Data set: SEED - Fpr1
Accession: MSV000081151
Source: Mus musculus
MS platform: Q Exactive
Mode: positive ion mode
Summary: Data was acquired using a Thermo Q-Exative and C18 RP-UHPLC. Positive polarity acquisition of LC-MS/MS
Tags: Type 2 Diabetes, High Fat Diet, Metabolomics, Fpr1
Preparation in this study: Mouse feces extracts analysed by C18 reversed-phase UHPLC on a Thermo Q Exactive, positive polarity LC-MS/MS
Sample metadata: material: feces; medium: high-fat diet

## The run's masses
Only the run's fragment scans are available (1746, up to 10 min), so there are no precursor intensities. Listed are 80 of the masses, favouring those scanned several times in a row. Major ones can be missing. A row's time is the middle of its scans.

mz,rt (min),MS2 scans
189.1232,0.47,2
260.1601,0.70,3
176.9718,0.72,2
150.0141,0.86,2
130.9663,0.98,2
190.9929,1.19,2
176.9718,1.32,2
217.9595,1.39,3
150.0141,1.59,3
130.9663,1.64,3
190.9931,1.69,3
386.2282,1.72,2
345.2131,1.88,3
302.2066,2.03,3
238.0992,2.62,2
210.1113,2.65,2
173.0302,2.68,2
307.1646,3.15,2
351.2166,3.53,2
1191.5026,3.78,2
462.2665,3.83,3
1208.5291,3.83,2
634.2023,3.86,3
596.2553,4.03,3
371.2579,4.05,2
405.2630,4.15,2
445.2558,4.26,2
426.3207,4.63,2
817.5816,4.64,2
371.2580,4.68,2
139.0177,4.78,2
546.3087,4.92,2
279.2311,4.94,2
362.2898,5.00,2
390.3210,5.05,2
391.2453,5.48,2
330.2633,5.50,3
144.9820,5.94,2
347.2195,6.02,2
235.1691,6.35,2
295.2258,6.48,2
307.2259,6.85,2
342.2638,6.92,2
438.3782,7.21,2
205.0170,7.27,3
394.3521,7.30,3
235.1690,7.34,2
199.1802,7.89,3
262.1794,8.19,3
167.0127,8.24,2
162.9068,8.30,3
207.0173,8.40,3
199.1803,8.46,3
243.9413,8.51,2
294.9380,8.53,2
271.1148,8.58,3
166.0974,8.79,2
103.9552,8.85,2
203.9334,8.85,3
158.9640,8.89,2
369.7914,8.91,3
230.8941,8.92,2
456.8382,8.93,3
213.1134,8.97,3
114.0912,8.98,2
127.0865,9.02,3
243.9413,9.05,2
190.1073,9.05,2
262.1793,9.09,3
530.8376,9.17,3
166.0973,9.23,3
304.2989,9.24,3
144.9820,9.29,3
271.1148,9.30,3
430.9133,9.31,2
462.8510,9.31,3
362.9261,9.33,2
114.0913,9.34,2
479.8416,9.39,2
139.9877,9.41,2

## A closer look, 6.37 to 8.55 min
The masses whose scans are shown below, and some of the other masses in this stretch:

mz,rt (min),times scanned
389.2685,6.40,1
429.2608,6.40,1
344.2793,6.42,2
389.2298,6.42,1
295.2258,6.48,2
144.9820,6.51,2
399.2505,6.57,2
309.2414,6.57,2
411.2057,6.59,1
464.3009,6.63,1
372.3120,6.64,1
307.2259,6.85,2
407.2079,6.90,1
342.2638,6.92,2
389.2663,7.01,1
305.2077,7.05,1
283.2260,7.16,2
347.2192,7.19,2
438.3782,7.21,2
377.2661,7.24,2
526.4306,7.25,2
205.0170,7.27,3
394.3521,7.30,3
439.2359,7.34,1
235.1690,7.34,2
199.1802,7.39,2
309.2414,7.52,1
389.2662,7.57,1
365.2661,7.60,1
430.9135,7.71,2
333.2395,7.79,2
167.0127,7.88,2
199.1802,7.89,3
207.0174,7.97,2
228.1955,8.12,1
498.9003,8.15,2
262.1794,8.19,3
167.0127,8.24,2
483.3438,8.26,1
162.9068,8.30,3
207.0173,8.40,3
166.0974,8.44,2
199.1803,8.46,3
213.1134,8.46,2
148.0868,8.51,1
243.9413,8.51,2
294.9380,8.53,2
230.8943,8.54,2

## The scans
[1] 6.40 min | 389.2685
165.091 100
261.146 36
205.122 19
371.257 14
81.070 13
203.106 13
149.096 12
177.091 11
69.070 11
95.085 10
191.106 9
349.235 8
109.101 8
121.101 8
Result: Likely formula C24H36O4 ([M+H]+, ion C24H37O4+). Confidence 0.87. Class: Prenol lipids.
Assigned peaks:
- 371.257 C24H35O3+ loss of H2O
- 205.122 C13H17O2+
- 203.106 C13H15O2+
- 191.106 C12H15O2+
- 177.091 C11H13O2+
- 165.091 C10H13O2+
- 149.096 C10H13O+
- 121.101 C9H13+
- 109.101 C8H13+
- 95.085 C7H11+
- 81.070 C6H9+
- 69.070 C5H9+
Candidates for C24H36O4 [M+H]+, with the chance of each:
- CC(=CCCC(C)CCCC1(C)CCc2c(C)c(O)c(C)c(C)c2O1)C(=O)O (in silico): 0.15
- other: 0.85

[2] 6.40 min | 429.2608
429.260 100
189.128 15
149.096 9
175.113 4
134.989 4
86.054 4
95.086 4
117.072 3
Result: Low-mass fragments fit 149.096 C10H13O+, 95.086 C7H11+. No confident formula. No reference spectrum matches.

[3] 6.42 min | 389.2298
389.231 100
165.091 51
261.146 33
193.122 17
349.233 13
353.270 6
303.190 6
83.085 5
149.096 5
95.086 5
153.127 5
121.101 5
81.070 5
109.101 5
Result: Ion formula probably C21H34NaO5+. Another ion of the same compound would help confirm this. Confidence 0.53.
Assigned peaks:
- 389.231 precursor
- 261.146 C14H22NaO3+
- 193.122 C12H17O2+
- 165.091 C10H13O2+
- 153.127 C10H17O+
- 149.096 C10H13O+
- 121.101 C9H13+
- 109.101 C8H13+
- 95.086 C7H11+
- 83.085 C6H11+
- 81.070 C6H9+

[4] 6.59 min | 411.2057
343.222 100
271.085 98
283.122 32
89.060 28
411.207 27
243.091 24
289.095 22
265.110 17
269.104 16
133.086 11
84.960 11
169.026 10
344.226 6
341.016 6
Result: Low-mass fragments fit 133.086 C6H13O3+, 89.060 C4H9O2+. Possible markers: 89.060 (polyethylene glycol unit). No confident formula. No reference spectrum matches.

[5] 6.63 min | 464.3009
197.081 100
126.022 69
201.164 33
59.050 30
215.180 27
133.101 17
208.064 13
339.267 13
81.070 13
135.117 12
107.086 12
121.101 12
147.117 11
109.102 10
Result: Low-mass fragments fit 147.117 C11H15+, 135.117 C10H15+, 133.101 C10H13+, 121.101 C9H13+, 109.102 C8H13+, 107.086 C8H11+, 81.070 C6H9+, 59.050 C3H7O+. No confident formula. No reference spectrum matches.

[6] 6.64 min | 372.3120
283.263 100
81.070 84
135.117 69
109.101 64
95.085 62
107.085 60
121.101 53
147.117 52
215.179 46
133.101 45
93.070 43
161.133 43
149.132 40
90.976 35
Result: Ion formula probably C21H42NO4+. A better scan would help confirm this. Confidence 0.83.
Assigned peaks:
- 283.263 C18H35O2+ loss of C3H7NO2
- 161.133 C12H17+
- 149.132 C11H17+
- 147.117 C11H15+
- 135.117 C10H15+
- 133.101 C10H13+
- 121.101 C9H13+
- 109.101 C8H13+
- 107.085 C8H11+
- 95.085 C7H11+
- 93.070 C7H9+
- 81.070 C6H9+

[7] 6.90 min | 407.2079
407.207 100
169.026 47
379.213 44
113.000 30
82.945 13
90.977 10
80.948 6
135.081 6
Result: Mass differences fit CO to 379.213. Low-mass fragments fit 135.081 C9H11O+. No confident formula. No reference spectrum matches.

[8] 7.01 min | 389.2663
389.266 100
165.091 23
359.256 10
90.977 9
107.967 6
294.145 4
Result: Mass differences fit CH2O to 359.256. Low-mass fragments fit 165.091 C10H13O2+. No confident formula. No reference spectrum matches.

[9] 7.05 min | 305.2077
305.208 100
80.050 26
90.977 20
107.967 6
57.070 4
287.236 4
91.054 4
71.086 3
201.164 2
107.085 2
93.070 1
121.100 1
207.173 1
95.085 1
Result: Ion formula C17H30NaO3+; adduct and structure open. Another ion of the same compound would help confirm this.

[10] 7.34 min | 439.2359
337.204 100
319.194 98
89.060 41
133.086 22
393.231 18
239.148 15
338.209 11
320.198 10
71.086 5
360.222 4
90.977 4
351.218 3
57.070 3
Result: Mass differences fit CH2O2 to 393.231. Low-mass fragments fit 133.086 C6H13O3+, 89.060 C4H9O2+. Possible markers: 133.086 (polyethylene glycol unit), 89.060 (polyethylene glycol unit). Candidate ion formulas, none certain: C20H39O8S+ 0.18. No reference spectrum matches.

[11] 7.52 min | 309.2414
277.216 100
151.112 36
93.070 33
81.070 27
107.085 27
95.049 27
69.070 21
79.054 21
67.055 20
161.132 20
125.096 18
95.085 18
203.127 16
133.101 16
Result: Likely the lipid FA 18:3;O methyl ester (C19H32O3, [M+H]+). Confidence 0.75.
Assigned peaks:
- 277.216 C18H29O2+ loss of CH4O
- 161.132 C12H17+
- 151.112 C10H15O+
- 133.101 C10H13+
- 125.096 C8H13O+
- 107.085 C8H11+
- 95.085 C7H11+
- 95.049 C6H7O+
- 93.070 C7H9+
- 81.070 C6H9+
- 79.054 C6H7+
- 69.070 C5H9+
- 67.055 C5H7+

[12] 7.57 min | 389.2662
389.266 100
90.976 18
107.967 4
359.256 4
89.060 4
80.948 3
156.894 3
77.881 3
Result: Mass differences fit CH2O to 359.256. Low-mass fragments fit 89.060 C4H9O2+. Possible markers: 89.060 (polyethylene glycol unit). No confident formula. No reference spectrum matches.

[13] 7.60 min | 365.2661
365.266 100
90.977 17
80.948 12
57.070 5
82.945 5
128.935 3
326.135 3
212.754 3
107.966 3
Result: Ion formula probably C20H38NaO4+. Another ion of the same compound would help confirm this.

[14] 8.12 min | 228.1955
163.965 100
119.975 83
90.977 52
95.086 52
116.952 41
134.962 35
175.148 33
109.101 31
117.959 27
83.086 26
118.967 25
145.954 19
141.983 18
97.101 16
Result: Ion formula C13H26NO2+; adduct and structure open. A better scan would help confirm this. Much of the strong signal is not assigned to this ion.

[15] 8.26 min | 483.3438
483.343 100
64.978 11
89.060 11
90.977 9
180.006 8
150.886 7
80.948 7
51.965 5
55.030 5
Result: Ion formula probably C29H48NaO4+. Another ion of the same compound would help confirm this.

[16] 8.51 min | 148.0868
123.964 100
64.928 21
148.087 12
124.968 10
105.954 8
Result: Ion formula probably C8H10N3+. A better scan would help confirm this. Much of the strong signal is not assigned to this ion.

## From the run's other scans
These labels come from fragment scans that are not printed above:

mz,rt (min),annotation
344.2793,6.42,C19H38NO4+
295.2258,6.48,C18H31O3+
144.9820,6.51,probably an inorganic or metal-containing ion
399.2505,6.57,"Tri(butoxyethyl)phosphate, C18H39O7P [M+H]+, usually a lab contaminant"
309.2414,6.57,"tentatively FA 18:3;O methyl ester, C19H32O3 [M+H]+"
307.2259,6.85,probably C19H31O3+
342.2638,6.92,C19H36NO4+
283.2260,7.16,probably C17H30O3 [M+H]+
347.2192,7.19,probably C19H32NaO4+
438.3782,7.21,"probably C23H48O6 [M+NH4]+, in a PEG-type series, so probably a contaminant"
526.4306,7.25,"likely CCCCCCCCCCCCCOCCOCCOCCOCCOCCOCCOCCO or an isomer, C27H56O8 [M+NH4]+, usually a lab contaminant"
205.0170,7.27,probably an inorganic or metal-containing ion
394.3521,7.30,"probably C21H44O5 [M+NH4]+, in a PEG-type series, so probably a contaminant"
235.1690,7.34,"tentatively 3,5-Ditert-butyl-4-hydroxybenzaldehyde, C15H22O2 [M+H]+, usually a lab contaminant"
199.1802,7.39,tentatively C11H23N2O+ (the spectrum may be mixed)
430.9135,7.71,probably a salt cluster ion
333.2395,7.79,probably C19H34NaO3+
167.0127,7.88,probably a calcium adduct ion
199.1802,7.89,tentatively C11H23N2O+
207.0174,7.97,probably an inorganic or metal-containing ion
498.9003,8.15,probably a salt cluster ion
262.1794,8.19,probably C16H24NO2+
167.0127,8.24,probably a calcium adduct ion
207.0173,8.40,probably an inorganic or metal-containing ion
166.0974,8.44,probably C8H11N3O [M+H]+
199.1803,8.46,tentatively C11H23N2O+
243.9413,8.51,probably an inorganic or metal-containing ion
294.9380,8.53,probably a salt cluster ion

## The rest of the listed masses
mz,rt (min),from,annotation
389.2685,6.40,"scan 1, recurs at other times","probably C24H36O4 [M+H]+ (perhaps background, or a peak's tail)"
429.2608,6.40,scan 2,unlabelled
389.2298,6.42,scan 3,tentatively C21H34NaO5+
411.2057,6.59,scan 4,unlabelled
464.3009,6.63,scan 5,unlabelled
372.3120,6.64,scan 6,tentatively C21H42NO4+
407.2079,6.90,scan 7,unlabelled
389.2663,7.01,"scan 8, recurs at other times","unlabelled (perhaps background, or a peak's tail)"
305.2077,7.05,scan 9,probably C17H30NaO3+
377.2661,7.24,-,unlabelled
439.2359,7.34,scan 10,unlabelled
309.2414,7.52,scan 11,"likely FA 18:3;O methyl ester, C19H32O3 [M+H]+"
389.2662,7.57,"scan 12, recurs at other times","unlabelled (perhaps background, or a peak's tail)"
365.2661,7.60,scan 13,tentatively C20H38NaO4+
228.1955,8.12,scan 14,probably C13H26NO2+ (the spectrum may be mixed)
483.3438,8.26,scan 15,tentatively C29H48NaO4+
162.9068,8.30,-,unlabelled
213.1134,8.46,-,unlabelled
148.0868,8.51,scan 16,tentatively C8H10N3+ (the spectrum may be mixed)
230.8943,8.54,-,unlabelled